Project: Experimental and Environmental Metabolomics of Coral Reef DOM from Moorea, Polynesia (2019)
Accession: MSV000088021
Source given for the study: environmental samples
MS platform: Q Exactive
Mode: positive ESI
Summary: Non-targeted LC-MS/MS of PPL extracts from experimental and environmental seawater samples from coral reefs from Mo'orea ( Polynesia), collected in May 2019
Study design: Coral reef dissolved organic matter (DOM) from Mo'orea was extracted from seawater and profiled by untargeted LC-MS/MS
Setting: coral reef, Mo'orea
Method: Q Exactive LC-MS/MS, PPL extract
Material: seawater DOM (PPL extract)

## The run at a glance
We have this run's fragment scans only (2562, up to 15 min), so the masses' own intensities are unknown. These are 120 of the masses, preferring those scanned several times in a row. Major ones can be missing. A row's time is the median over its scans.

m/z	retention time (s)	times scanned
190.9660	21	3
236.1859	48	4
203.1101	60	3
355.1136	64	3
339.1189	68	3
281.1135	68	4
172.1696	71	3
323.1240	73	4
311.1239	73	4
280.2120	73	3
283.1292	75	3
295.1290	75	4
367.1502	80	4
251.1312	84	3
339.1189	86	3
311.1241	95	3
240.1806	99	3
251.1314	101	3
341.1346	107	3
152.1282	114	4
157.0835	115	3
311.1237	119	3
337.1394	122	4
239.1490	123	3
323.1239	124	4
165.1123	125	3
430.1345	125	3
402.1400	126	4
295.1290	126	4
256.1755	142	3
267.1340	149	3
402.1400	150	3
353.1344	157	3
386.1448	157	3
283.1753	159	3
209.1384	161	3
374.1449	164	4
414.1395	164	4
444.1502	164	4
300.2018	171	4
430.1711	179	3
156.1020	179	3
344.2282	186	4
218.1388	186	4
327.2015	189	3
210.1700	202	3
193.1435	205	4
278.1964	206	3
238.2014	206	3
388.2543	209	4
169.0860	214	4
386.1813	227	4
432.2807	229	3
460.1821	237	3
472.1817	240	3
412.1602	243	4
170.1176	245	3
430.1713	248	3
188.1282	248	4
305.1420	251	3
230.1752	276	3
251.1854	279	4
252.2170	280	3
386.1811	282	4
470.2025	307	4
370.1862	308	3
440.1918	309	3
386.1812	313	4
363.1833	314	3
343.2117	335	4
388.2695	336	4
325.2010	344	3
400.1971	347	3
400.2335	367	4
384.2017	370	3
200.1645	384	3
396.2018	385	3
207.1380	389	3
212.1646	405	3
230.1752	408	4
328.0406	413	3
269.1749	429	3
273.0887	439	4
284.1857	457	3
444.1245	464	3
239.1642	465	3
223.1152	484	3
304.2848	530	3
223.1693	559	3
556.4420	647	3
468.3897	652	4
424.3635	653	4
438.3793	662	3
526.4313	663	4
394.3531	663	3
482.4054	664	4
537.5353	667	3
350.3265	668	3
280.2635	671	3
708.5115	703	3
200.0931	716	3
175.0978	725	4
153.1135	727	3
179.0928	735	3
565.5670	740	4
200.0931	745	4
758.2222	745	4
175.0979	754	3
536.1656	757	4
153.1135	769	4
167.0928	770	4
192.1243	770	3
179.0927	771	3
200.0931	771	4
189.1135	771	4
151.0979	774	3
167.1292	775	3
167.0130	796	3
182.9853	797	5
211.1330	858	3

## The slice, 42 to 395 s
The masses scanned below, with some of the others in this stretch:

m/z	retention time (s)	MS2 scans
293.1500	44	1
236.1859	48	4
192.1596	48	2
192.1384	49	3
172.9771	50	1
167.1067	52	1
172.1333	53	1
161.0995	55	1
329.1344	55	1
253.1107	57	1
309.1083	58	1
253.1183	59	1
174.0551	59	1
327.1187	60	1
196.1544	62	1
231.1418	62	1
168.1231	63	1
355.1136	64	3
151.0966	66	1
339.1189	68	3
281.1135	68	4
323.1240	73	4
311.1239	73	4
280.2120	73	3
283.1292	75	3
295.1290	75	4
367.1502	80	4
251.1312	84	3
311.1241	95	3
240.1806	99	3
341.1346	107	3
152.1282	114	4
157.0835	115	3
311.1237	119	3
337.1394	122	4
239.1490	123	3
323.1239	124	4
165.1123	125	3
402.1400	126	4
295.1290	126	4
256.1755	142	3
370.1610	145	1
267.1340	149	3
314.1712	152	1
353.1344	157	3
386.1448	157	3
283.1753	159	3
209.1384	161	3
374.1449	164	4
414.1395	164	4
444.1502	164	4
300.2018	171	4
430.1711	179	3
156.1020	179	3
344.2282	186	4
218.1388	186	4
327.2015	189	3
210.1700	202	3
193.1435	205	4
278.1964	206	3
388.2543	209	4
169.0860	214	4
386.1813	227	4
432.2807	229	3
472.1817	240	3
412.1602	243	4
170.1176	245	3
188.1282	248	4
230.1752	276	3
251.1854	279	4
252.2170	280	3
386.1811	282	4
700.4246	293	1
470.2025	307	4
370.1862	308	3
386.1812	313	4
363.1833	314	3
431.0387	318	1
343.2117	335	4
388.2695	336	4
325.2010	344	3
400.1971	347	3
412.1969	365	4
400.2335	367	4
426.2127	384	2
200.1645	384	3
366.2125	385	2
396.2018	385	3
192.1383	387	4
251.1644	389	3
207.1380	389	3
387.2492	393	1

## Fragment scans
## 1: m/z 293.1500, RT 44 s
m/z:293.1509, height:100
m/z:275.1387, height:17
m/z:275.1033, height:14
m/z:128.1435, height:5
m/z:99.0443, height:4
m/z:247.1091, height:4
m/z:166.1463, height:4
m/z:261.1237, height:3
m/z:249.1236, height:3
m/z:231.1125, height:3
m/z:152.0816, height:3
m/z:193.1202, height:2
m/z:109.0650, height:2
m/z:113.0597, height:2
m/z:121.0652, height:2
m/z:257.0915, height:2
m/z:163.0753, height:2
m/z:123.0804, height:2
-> Tentative composition C15H21N2O4+. Confidence 0.57.
Peaks: 99.0443 = C5H7O2+; 109.0650 = C7H9O+; 113.0597 = C6H9O2+; 121.0652 = C8H9O+; 123.0804 = C8H11O+; 163.0753 = C10H11O2+; 231.1125 = C13H15N2O2+ loss of C2H6O2; 249.1236 = C13H17N2O3+ loss of C2H4O; 261.1237 = C14H17N2O3+ loss of CH4O; 275.1387 = C15H19N2O3+ loss of H2O; 293.1509 = C15H21N2O4+ (precursor)

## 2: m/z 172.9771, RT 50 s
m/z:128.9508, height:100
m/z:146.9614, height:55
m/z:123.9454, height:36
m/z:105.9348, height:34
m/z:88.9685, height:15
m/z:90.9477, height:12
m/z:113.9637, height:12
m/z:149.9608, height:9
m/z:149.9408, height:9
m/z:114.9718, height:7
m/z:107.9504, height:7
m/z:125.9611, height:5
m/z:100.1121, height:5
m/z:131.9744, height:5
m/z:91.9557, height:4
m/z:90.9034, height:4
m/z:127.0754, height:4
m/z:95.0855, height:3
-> Reads as inorganic or metal-containing ion. Confidence 0.80.

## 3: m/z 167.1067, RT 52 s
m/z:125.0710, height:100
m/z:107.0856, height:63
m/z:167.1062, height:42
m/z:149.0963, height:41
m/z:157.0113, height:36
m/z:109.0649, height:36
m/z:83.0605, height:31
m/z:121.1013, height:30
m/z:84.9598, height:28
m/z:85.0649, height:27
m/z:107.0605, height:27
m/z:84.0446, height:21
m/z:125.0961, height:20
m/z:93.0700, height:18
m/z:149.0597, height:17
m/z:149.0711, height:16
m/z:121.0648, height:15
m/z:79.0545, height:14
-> Ion C10H15O2+, likely [M+H]+ of C10H14O2; structure open. Confidence 0.78.
Peaks: 79.0545 = C6H7+ loss of C4H8O2; 85.0649 = C5H9O+ loss of C5H6O; 93.0700 = C7H9+ loss of C3H6O2; 107.0856 = C8H11+ loss of C2H4O2; 109.0649 = C7H9O+ loss of C3H6O; 121.0648 = C8H9O+ loss of C2H6O; 121.1013 = C9H13+ loss of CH2O2; 125.0961 = C8H13O+ loss of C2H2O; 149.0963 = C10H13O+ loss of H2O; 167.1062 = C10H15O2+ (precursor)

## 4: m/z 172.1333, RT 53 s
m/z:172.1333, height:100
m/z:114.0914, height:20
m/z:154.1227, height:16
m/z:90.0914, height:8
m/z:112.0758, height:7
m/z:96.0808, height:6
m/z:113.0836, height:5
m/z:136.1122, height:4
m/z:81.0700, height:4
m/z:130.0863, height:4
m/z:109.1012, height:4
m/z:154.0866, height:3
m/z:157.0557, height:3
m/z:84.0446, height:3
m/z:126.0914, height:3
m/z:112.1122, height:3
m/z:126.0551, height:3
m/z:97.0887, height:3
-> The ion is C9H18NO2+. A better scan would help confirm this. Confidence 0.98.
Peaks: 81.0700 = C6H9+ loss of C3H9NO2; 84.0446 = C4H6NO+ loss of C5H12O; 90.0914 = C4H12NO+ loss of C5H6O; 96.0808 = C6H10N+ loss of C3H8O2; 109.1012 = C8H13+ loss of CH5NO2; 112.0758 = C6H10NO+ loss of C3H8O; 112.1122 = C7H14N+ loss of C2H4O2; 114.0914 = C6H12NO+ loss of C3H6O; 126.0914 = C7H12NO+ loss of C2H6O; 130.0863 = C6H12NO2+ loss of C3H6; 136.1122 = C9H14N+ loss of 2 H2O; 154.1227 = C9H16NO+ loss of H2O; 172.1333 = C9H18NO2+ (precursor)

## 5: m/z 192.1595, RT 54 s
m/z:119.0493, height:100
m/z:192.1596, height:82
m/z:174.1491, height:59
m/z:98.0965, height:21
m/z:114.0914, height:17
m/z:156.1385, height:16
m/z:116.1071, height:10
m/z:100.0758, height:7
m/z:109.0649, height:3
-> Likely Triisopropanolamine, CC(O)CN(CC(C)O)CC(C)O (C9H21NO3, [M+H]+). Confidence 0.71. Likely class: Organonitrogen compounds.
Structure candidates for C9H21NO3 [M+H]+, most likely first: Triisopropanolamine, CC(O)CN(CC(C)O)CC(C)O, p=71%; none of these, p=29%
Peaks: 98.0965 = C6H12N+; 100.0758 = C5H10NO+; 114.0914 = C6H12NO+; 116.1071 = C6H14NO+ loss of C3H8O2; 156.1385 = C9H18NO+ loss of 2 H2O; 174.1491 = C9H20NO2+ loss of H2O; 192.1596 = C9H22NO3+ (precursor)

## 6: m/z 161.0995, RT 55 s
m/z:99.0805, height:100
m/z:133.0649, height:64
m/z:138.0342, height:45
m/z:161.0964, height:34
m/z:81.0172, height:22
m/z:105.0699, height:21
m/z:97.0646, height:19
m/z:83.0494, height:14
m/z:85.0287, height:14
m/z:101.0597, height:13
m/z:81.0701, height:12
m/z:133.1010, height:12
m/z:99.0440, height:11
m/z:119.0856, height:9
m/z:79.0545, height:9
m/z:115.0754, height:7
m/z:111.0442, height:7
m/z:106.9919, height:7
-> Tentative composition C8H17OS+.

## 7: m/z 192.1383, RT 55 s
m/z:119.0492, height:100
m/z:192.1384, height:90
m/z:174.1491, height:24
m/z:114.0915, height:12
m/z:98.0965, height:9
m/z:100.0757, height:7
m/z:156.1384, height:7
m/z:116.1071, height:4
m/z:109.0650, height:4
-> Likely DEET, CCN(CC)C(=O)c1cccc(C)c1 (C12H17NO, [M+H]+). Confidence 0.78. Likely class: Benzene and substituted derivatives.
Structure candidates for C12H17NO [M+H]+, most likely first: DEET, CCN(CC)C(=O)c1cccc(C)c1, p=78%; N,N-diethyl-4-methylbenzamide, CCN(CC)C(=O)c1ccc(C)cc1, p=5%; none of these, p=17%
Peaks: 98.0965 = C6H12N+ loss of C6H6O; 100.0757 = C5H10NO+ loss of C7H8; 114.0915 = C6H12NO+ loss of C6H6; 116.1071 = C6H14NO+ loss of C6H4; 119.0492 = C8H7O+ loss of C4H11N; 192.1384 = C12H18NO+ (precursor)

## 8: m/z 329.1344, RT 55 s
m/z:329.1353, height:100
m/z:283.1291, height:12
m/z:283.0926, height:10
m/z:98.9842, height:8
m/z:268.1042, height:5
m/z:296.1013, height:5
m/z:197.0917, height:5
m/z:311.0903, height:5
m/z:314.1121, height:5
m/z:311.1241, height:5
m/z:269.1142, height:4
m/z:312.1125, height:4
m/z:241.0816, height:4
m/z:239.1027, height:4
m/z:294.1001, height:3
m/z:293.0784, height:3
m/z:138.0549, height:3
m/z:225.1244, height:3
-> Tentative composition C14H21N2O7+. Confidence 0.90.
Structure candidates, most likely first: CC=C(NC1=C(OC)C(=NCC(=O)O)CC(O)(CO)C1)C(=O)O as [M+H]+, p=19%; CC=C(N=C1CC(O)(CO)CC(NCC(=O)O)=C1OC)C(=O)O as [M+H]+, p=7%; Porphyra-334, COC1=C(NC(C(=O)O)C(C)O)CC(O)(CO)CC1=NCC(=O)O as [M+H-H2O]+, p=3%; none of these, p=71%
Peaks: 138.0549 = C7H8NO2+; 197.0917 = C9H13N2O3+; 225.1244 = C11H17N2O3+; 239.1027 = C11H15N2O4+ loss of C3H6O3; 241.0816 = C10H13N2O5+ loss of C4H8O2; 269.1142 = C12H17N2O5+ loss of C2H4O2; 283.0926 = C12H15N2O6+ loss of C2H6O; 283.1291 = C13H19N2O5+ loss of CH2O2; 296.1013 = C13H16N2O6+•; 311.1241 = C14H19N2O6+ loss of H2O; 329.1353 = C14H21N2O7+ (precursor)

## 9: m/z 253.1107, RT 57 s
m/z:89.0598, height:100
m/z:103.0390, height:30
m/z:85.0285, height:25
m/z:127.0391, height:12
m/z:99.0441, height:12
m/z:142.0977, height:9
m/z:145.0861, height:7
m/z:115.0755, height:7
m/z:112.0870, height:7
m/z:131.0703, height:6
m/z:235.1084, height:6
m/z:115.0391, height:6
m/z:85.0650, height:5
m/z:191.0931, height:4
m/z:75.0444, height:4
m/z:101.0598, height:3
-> Candidate ion formulas, none certain: C10H21O5S+ 0.12. By mass alone: 145.0861 C7H13O3+, 142.0977 C6H12N3O+, 131.0703 C6H11O3+, 115.0755 C6H11O2+, 112.0870 C5H10N3+, 103.0390 C4H7O3+, 89.0598 C4H9O2+. Often a marker: 89.0598 (polyethylene glycol unit); isomers are possible.

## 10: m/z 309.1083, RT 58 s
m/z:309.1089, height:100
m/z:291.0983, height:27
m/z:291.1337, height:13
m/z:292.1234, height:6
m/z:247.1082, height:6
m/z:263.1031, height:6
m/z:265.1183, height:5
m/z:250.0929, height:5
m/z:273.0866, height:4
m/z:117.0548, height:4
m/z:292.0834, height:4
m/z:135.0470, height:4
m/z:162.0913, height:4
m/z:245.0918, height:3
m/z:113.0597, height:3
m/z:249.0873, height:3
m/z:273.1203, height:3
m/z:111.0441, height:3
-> Ion C14H17N2O6+, likely [M+H]+ of C14H16N2O6; structure open. Confidence 0.86.
Peaks: 111.0441 = C6H7O2+; 113.0597 = C6H9O2+; 117.0548 = C5H9O3+; 162.0913 = C10H12NO+; 245.0918 = C13H13N2O3+ loss of CH2O2 + H2O; 247.1082 = C13H15N2O3+ loss of CH2O3; 249.0873 = C12H13N2O4+ loss of C2H4O2; 263.1031 = C13H15N2O4+ loss of CH2O2; 265.1183 = C13H17N2O4+ loss of CO2; 273.0866 = C14H13N2O4+ loss of 2 H2O; 291.0983 = C14H15N2O5+ loss of H2O; 309.1089 = C14H17N2O6+ (precursor)

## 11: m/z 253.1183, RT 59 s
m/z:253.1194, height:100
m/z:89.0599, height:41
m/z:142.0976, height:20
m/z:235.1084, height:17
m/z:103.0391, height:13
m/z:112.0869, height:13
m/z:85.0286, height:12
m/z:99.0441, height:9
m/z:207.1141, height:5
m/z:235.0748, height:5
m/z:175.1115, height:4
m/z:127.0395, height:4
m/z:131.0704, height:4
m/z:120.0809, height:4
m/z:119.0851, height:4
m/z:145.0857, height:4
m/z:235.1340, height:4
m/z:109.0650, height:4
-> Tentative composition C12H17N2O4+. Confidence 0.52.
Peaks: 85.0286 = C4H5O2+; 89.0599 = C4H9O2+; 99.0441 = C5H7O2+; 103.0391 = C4H7O3+; 109.0650 = C7H9O+; 119.0851 = C9H11+; 120.0809 = C8H10N+; 127.0395 = C6H7O3+; 131.0704 = C6H11O3+; 145.0857 = C7H13O3+; 235.1084 = C12H15N2O3+ loss of H2O; 253.1194 = C12H17N2O4+ (precursor)

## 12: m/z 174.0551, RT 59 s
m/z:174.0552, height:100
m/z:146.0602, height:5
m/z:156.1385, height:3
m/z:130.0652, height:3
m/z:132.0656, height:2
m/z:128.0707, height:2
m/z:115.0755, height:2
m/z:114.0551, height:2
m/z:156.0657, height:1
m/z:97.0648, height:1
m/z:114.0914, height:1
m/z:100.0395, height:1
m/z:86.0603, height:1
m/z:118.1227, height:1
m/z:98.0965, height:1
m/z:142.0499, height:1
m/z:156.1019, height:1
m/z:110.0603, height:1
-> Ion C10H8NO2+, likely [M+H]+ of C10H7NO2; structure open.

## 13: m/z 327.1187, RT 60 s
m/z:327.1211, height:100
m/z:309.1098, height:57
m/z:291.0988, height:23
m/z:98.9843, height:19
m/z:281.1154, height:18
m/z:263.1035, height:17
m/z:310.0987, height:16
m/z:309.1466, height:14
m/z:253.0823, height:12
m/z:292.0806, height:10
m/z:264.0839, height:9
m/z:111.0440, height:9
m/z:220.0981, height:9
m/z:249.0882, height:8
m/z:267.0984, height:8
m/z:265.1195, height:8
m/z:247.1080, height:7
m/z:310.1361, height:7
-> Losses from the precursor: H2O + NH3 to 292.0806, 2 H2O to 291.0988, C2H4O2 to 267.0984, CH2O2 + H2O to 263.1035. By mass alone: 111.0440 C6H7O2+.

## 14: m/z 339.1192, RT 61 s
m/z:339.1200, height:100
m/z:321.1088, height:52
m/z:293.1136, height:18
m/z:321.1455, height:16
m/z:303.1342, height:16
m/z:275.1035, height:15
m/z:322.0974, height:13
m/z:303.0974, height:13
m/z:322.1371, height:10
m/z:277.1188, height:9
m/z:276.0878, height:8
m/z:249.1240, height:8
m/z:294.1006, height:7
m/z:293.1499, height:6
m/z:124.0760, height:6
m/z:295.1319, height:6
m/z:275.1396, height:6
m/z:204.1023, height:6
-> Ion C15H19N2O7+, likely [M+H]+ of C15H18N2O7; structure open. Confidence 0.85.
Peaks: 124.0760 = C7H10NO+; 204.1023 = C12H14NO2+; 249.1240 = C13H17N2O3+ loss of C2H2O4; 275.1035 = C14H15N2O4+ loss of CH2O2 + H2O; 276.0878 = C14H14NO5+ loss of CH5NO2; 277.1188 = C14H17N2O4+ loss of CH2O3; 293.1136 = C14H17N2O5+ loss of CH2O2; 303.0974 = C15H15N2O5+ loss of 2 H2O; 321.1088 = C15H17N2O6+ loss of H2O; 339.1200 = C15H19N2O7+ (precursor)

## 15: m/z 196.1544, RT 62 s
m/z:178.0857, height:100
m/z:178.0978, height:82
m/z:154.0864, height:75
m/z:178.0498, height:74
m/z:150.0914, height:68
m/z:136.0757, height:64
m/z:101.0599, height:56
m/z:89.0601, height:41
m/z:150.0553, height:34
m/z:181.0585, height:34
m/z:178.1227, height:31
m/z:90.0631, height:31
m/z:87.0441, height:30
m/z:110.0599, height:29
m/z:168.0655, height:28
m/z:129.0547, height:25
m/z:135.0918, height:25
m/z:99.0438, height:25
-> Tentative composition C8H22NO4+. A better scan would help confirm this.

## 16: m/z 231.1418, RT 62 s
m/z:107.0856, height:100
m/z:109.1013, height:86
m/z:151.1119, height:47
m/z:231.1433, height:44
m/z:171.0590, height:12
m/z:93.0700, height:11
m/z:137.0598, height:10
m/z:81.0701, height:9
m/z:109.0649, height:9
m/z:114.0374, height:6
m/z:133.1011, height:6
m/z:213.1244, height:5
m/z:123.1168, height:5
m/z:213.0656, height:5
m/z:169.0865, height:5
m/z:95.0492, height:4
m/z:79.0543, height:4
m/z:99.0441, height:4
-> The ion is C12H23O2S+. A better scan would help confirm this. Confidence 0.97.
Peaks: 79.0543 = C6H7+; 81.0701 = C6H9+; 93.0700 = C7H9+; 95.0492 = C6H7O+; 107.0856 = C8H11+; 109.0649 = C7H9O+; 109.1013 = C8H13+; 123.1168 = C9H15+; 133.1011 = C10H13+; 151.1119 = C10H15O+; 231.1433 = C12H23O2S+ (precursor)

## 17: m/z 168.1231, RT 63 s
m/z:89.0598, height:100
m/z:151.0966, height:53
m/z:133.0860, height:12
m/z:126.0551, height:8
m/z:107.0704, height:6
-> Likely Triethylene glycol, OCCOCCOCCO (C6H14O4, [M+NH4]+). Confidence 0.81. Likely class: Organooxygen compounds.
Structure candidates for C6H14O4 [M+NH4]+, most likely first: Triethylene glycol, OCCOCCOCCO, p=81%; none of these, p=19%
Peaks: 89.0598 = C4H9O2+; 107.0704 = C4H11O3+ loss of C2H7NO; 133.0860 = C6H13O3+ loss of H2O + NH3; 151.0966 = C6H15O4+ loss of NH3

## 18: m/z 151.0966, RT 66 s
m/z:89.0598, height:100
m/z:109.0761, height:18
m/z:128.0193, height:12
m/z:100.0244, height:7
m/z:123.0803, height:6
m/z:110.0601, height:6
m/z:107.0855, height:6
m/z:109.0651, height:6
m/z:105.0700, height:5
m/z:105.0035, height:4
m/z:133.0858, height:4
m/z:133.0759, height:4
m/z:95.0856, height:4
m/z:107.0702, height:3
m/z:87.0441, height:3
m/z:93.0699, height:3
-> Appears at about the same time as scan 17, and the two masses fit one molecule, C6H14O4, as [M+NH4]+ there and [M+H]+ here. Likely Triethylene glycol, OCCOCCOCCO (C6H14O4, [M+H]+). Confidence 0.80. Likely class: Organooxygen compounds.
Structure candidates for C6H14O4 [M+H]+, most likely first: Triethylene glycol, OCCOCCOCCO, p=80%; none of these, p=20%
Peaks: 89.0598 = C4H9O2+ loss of C2H6O2

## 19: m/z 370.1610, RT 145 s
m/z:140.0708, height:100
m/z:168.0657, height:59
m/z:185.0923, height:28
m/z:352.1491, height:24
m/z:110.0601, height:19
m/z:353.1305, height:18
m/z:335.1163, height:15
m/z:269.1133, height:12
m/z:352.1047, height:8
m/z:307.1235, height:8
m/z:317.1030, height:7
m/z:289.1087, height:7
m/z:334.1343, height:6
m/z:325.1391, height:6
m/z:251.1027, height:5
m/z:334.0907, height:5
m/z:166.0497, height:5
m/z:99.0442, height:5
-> Tentative composition C16H24N3O7+. Confidence 0.82.
Peaks: 99.0442 = C5H7O2+; 110.0601 = C6H8NO+; 140.0708 = C7H10NO2+; 166.0497 = C8H8NO3+; 168.0657 = C8H10NO3+; 185.0923 = C8H13N2O3+; 251.1027 = C12H15N2O4+; 269.1133 = C12H17N2O5+; 325.1391 = C15H21N2O6+ loss of CH3NO

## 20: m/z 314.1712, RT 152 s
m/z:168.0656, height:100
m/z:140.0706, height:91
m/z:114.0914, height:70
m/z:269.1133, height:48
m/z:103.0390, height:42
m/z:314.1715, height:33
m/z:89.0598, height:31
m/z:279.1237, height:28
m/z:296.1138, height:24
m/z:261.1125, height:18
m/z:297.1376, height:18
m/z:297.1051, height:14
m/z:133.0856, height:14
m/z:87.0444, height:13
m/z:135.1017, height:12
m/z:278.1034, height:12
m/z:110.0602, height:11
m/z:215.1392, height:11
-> Ion C14H24N3O5+, likely [M+NH4]+ of C14H20N2O5; structure open. Confidence 0.72.
Peaks: 87.0444 = C4H7O2+; 89.0598 = C4H9O2+; 103.0390 = C4H7O3+; 110.0602 = C6H8NO+; 114.0914 = C6H12NO+; 133.0856 = C6H13O3+; 135.1017 = C6H15O3+; 140.0706 = C7H10NO2+; 168.0656 = C8H10NO3+; 215.1392 = C10H19N2O3+ loss of C4H5NO2; 269.1133 = C12H17N2O5+ loss of C2H7N; 314.1715 = C14H24N3O5+ (precursor)

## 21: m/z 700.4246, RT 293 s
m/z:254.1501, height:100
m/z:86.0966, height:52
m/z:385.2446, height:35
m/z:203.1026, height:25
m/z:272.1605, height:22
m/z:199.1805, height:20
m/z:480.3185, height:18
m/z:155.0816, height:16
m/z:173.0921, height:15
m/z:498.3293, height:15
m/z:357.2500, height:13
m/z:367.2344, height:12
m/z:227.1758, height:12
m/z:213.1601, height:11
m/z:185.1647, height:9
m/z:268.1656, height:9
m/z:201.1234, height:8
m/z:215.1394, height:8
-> Tentative composition C32H58N7O10+. Confidence 0.56.
Peaks: 86.0966 = C5H12N+; 155.0816 = C7H11N2O2+; 173.0921 = C7H13N2O3+; 185.1647 = C10H21N2O+; 199.1805 = C11H23N2O+; 201.1234 = C9H17N2O3+; 203.1026 = C8H15N2O4+; 213.1601 = C11H21N2O2+; 215.1394 = C10H19N2O3+; 227.1758 = C12H23N2O2+; 254.1501 = C12H20N3O3+; 268.1656 = C13H22N3O3+; 272.1605 = C12H22N3O4+; 357.2500 = C17H33N4O4+; 367.2344 = C18H31N4O4+; 498.3293 = C24H44N5O6+

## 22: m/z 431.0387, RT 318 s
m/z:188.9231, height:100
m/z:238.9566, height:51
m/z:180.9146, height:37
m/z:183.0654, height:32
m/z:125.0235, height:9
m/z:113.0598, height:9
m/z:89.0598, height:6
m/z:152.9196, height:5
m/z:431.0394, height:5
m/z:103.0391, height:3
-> By mass alone: 125.0235 C6H5O3+, 113.0598 C6H9O2+, 89.0598 C4H9O2+.

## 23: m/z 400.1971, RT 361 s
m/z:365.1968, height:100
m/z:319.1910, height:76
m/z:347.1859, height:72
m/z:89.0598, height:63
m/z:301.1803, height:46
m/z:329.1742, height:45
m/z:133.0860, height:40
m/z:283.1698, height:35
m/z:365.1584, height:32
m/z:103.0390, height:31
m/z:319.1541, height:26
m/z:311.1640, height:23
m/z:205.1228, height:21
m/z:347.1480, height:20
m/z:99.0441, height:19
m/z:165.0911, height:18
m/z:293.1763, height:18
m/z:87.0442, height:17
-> Ion C19H30NO8+, likely [M+NH4]+ of C19H26O8; structure open.

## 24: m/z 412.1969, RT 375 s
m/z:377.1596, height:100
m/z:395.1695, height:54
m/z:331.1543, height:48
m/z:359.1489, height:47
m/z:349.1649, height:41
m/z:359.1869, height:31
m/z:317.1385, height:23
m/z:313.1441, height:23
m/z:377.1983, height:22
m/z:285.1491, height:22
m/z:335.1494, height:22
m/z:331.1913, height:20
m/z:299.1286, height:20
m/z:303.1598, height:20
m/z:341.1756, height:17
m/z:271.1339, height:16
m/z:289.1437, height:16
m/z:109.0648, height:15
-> Ion C20H30NO8+, likely [M+NH4]+ of C20H26O8; structure open. Confidence 0.95.
Peaks: 109.0648 = C7H9O+; 271.1339 = C17H19O3+; 285.1491 = C18H21O3+; 289.1437 = C17H21O4+; 299.1286 = C18H19O4+; 303.1598 = C18H23O4+; 313.1441 = C19H21O4+; 317.1385 = C18H21O5+; 331.1543 = C19H23O5+; 335.1494 = C18H23O6+ loss of C2H7NO2; 349.1649 = C19H25O6+ loss of CH5NO2; 359.1489 = C20H23O6+ loss of 2 H2O + NH3; 377.1596 = C20H25O7+ loss of H2O + NH3; 395.1695 = C20H27O8+ loss of NH3

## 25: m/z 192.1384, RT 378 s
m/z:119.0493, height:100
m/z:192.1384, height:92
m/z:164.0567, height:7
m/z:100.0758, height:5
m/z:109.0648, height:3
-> The ion is C12H18NO+. Confidence 1.00. Likely class: Benzene and substituted derivatives.
Peaks: 100.0758 = C5H10NO+ loss of C7H8; 119.0493 = C8H7O+ loss of C4H11N; 192.1384 = C12H18NO+ (precursor)

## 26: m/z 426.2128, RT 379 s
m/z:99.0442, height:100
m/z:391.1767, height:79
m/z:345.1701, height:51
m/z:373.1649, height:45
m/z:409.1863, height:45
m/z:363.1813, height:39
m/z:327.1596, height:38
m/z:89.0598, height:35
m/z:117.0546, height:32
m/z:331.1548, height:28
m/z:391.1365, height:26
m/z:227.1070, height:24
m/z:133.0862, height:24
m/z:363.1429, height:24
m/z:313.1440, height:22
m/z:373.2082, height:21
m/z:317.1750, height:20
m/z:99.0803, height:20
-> Ion C21H32NO8+, likely [M+NH4]+ of C21H28O8; structure open. Confidence 0.93.
Peaks: 89.0598 = C4H9O2+; 99.0442 = C5H7O2+; 99.0803 = C6H11O+; 117.0546 = C5H9O3+; 133.0862 = C6H13O3+; 227.1070 = C15H15O2+; 313.1440 = C19H21O4+; 317.1750 = C19H25O4+; 327.1596 = C20H23O4+; 331.1548 = C19H23O5+; 345.1701 = C20H25O5+; 363.1813 = C20H27O6+ loss of CH5NO2; 373.1649 = C21H25O6+ loss of 2 H2O + NH3; 409.1863 = C21H29O8+ loss of NH3

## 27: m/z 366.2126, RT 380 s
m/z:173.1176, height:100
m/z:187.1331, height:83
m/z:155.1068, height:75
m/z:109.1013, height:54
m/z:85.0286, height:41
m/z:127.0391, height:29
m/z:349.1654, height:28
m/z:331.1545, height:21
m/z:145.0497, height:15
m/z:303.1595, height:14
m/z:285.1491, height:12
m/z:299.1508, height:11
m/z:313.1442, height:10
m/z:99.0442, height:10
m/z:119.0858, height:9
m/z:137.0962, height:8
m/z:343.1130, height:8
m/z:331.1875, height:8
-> Ion C16H32NO8+, likely [M+NH4]+ of C16H28O8; structure open. Confidence 1.00.
Peaks: 85.0286 = C4H5O2+; 99.0442 = C5H7O2+; 109.1013 = C8H13+; 119.0858 = C9H11+; 127.0391 = C6H7O3+; 137.0962 = C9H13O+; 145.0497 = C6H9O4+; 155.1068 = C9H15O2+; 173.1176 = C9H17O3+; 187.1331 = C10H19O3+

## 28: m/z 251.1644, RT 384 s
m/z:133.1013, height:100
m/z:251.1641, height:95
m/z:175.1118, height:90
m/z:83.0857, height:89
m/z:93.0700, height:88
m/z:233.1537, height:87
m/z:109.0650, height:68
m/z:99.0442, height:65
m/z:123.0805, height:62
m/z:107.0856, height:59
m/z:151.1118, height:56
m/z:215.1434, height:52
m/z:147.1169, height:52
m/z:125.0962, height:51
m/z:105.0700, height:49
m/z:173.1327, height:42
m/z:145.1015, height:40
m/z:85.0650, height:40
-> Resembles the [M+H-2H2O]+ spectrum of Dihydroartemisinin (CC1CCC2C(C)C(O)OC3OC4(C)CCC1C32OO4, m/z 249.1485); the precursor differs by +H2. That gives C15H23O3+. The formula is firmer than the structure.
Peaks: 83.0857 = C6H11+; 85.0650 = C5H9O+; 93.0700 = C7H9+; 105.0700 = C8H9+; 107.0856 = C8H11+; 109.0650 = C7H9O+; 123.0805 = C8H11O+; 125.0962 = C8H13O+; 133.1013 = C10H13+; 145.1015 = C11H13+; 147.1169 = C11H15+; 151.1118 = C10H15O+; 173.1327 = C13H17+ loss of C2H6O3; 175.1118 = C12H15O+ loss of C3H8O2; 215.1434 = C15H19O+ loss of 2 H2O; 233.1537 = C15H21O2+ loss of H2O; 251.1641 = C15H23O3+ (precursor)

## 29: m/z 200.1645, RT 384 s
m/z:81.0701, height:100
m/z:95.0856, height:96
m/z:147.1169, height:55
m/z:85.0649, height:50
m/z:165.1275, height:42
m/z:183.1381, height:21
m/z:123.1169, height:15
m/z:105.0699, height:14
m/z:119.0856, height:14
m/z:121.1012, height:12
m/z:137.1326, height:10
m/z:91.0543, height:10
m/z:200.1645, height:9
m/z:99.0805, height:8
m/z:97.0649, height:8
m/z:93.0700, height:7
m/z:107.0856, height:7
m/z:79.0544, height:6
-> The ion is C11H22NO2+. Confidence 0.96.
Peaks: 79.0544 = C6H7+; 81.0701 = C6H9+; 85.0649 = C5H9O+; 91.0543 = C7H7+; 93.0700 = C7H9+; 95.0856 = C7H11+; 97.0649 = C6H9O+; 99.0805 = C6H11O+; 105.0699 = C8H9+; 107.0856 = C8H11+; 119.0856 = C9H11+; 121.1012 = C9H13+; 123.1169 = C9H15+ loss of C2H7NO2; 137.1326 = C10H17+ loss of CH5NO2; 147.1169 = C11H15+ loss of 2 H2O + NH3; 165.1275 = C11H17O+ loss of H2O + NH3; 183.1381 = C11H19O2+ loss of NH3; 200.1645 = C11H22NO2+ (precursor)

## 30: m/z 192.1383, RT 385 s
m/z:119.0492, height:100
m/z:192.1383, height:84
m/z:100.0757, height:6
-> The ion is C12H18NO+. Confidence 1.00. Likely class: Benzene and substituted derivatives.
Peaks: 100.0757 = C5H10NO+ loss of C7H8; 119.0492 = C8H7O+ loss of C4H11N; 192.1383 = C12H18NO+ (precursor)

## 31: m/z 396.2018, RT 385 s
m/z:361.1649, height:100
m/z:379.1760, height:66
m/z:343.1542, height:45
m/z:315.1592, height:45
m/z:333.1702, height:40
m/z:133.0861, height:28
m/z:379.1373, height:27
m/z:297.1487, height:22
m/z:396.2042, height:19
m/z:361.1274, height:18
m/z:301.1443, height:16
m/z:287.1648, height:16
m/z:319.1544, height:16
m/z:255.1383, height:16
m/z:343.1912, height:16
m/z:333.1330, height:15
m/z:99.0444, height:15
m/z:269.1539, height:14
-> Ion C20H30NO7+, likely [M+NH4]+ of C20H26O7; structure open. Confidence 0.95.
Peaks: 99.0444 = C5H7O2+; 133.0861 = C6H13O3+; 255.1383 = C17H19O2+; 269.1539 = C18H21O2+; 287.1648 = C18H23O3+; 297.1487 = C19H21O3+; 301.1443 = C18H21O4+; 315.1592 = C19H23O4+; 319.1544 = C18H23O5+ loss of C2H7NO2; 333.1330 = C18H21O6+; 333.1702 = C19H25O5+ loss of CH5NO2; 343.1542 = C20H23O5+ loss of 2 H2O + NH3; 361.1649 = C20H25O6+ loss of H2O + NH3; 379.1760 = C20H27O7+ loss of NH3; 396.2042 = C20H30NO7+ (precursor)

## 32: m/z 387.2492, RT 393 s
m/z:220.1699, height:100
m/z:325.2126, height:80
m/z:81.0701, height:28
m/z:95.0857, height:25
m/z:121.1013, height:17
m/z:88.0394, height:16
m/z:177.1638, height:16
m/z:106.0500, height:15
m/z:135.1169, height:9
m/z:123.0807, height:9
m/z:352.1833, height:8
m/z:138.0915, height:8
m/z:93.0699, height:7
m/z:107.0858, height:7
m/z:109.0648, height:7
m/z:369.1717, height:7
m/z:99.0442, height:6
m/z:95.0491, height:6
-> Likely O=C(NC1CCC(CC2CCC(NC(=O)OCCO)CC2)CC1)OCCO (C19H34N2O6, [M+H]+). Confidence 0.70.
Structure candidates for C19H34N2O6 [M+H]+, most likely first: O=C(NC1CCC(CC2CCC(NC(=O)OCCO)CC2)CC1)OCCO, p=70%; none of these, p=30%
Peaks: 81.0701 = C6H9+; 88.0394 = C3H6NO2+; 93.0699 = C7H9+; 95.0491 = C6H7O+; 95.0857 = C7H11+; 99.0442 = C5H7O2+; 106.0500 = C3H8NO3+; 107.0858 = C8H11+; 109.0648 = C7H9O+; 121.1013 = C9H13+; 123.0807 = C8H11O+; 135.1169 = C10H15+; 138.0915 = C8H12NO+; 177.1638 = C13H21+; 220.1699 = C14H22NO+; 325.2126 = C17H29N2O4+ loss of C2H6O2

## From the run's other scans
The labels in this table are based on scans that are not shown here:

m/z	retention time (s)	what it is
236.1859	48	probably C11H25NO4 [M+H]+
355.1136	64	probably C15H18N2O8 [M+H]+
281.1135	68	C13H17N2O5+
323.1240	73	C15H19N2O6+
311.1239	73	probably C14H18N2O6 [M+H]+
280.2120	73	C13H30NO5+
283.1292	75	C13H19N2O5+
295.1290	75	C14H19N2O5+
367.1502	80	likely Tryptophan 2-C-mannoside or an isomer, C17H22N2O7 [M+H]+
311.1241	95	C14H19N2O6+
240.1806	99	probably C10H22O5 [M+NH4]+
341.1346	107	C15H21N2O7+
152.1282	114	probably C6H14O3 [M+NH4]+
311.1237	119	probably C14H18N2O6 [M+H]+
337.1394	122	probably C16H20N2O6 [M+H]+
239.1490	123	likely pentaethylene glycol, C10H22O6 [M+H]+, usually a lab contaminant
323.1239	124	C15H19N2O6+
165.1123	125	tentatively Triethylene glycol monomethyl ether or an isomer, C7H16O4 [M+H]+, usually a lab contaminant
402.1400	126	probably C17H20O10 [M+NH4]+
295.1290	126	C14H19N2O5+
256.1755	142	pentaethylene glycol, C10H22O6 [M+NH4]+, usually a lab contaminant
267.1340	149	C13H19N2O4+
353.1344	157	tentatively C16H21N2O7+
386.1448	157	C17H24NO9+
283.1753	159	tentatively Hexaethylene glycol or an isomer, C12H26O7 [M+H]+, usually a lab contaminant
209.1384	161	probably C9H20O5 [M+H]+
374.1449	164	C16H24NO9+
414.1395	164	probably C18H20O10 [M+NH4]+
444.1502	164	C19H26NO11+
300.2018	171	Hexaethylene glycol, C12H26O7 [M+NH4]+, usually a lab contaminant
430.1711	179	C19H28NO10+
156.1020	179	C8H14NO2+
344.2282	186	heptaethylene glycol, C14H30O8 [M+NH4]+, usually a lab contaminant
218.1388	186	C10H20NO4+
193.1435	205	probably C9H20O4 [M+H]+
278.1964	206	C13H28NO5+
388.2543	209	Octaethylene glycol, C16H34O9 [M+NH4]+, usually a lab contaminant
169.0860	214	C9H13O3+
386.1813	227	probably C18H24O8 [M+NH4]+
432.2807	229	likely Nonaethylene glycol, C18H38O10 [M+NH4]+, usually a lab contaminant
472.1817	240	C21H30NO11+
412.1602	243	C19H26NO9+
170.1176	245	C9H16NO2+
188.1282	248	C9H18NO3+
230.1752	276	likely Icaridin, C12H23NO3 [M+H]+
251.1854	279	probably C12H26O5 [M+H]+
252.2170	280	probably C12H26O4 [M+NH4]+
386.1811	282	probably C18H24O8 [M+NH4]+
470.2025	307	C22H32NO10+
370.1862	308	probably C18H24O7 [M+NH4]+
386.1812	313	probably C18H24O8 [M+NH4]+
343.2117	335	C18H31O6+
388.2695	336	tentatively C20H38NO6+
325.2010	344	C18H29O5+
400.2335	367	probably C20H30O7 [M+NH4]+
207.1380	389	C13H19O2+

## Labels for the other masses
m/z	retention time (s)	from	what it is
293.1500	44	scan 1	tentatively C15H21N2O4+
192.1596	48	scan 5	likely Triisopropanolamine, C9H21NO3 [M+H]+, usually a lab contaminant
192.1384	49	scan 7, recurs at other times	likely DEET, C12H17NO [M+H]+ (perhaps background, or a peak's tail)
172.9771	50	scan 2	probably an inorganic or metal-containing ion
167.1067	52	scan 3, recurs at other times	probably C10H14O2 [M+H]+ (perhaps background, or a peak's tail)
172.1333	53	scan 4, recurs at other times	probably C9H18NO2+ (perhaps background, or a peak's tail)
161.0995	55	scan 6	tentatively C8H17OS+
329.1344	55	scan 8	tentatively C14H21N2O7+
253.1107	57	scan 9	not assigned
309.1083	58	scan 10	probably C14H16N2O6 [M+H]+
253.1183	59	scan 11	tentatively C12H17N2O4+
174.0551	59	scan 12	probably C10H7NO2 [M+H]+
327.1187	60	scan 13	not assigned
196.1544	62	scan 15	tentatively C8H22NO4+
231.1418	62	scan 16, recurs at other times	probably C12H23O2S+ (perhaps background, or a peak's tail)
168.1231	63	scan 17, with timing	probably [M+NH4]+ of the molecule that gives 151.0966 (likely Triethylene glycol), usually a lab contaminant
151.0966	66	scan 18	likely Triethylene glycol, C6H14O4 [M+H]+, usually a lab contaminant
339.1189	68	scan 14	probably C15H18N2O7 [M+H]+
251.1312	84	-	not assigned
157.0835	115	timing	probably [M+Na]+ of the molecule that gives 152.1282 (C6H14O3)
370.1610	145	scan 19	tentatively C16H24N3O7+
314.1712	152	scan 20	probably C14H20N2O5 [M+NH4]+
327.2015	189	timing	probably [M+H]+ of the molecule that gives 344.2282 (heptaethylene glycol), usually a lab contaminant
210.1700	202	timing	probably [M+NH4]+ of the molecule that gives 193.1435 (C9H20O4)
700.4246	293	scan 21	tentatively C32H58N7O10+
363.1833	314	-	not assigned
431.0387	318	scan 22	not assigned
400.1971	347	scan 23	probably C19H26O8 [M+NH4]+
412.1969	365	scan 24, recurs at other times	probably C20H26O8 [M+NH4]+ (perhaps background, or a peak's tail)
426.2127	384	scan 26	probably C21H28O8 [M+NH4]+
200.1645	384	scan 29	C11H22NO2+
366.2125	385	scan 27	probably C16H28O8 [M+NH4]+
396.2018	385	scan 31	probably C20H26O7 [M+NH4]+
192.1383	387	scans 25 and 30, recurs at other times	C12H18NO+ (perhaps background, or a peak's tail)
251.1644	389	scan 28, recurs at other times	C15H23O3+ (perhaps background, or a peak's tail)
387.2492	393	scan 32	likely O=C(NC1CCC(CC2CCC(NC(=O)OCCO)CC2)CC1)OCCO, C19H34N2O6 [M+H]+, usually a lab contaminant

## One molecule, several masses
- At 66 s, 2 masses probably come from one molecule, likely Triethylene glycol (C6H14O4), usually a lab contaminant: 151.0966 [M+H]+ and 168.1231 [M+NH4]+.
- At 114 s, 2 masses probably come from one molecule, C6H14O3: 152.1282 [M+NH4]+ and 157.0835 [M+Na]+.
- At 186 s, 2 masses probably come from one molecule, heptaethylene glycol (C14H30O8), usually a lab contaminant: 344.2282 [M+NH4]+ and 327.2015 [M+H]+.
- At 205 s, 2 masses probably come from one molecule, C9H20O4: 193.1435 [M+H]+ and 210.1700 [M+NH4]+.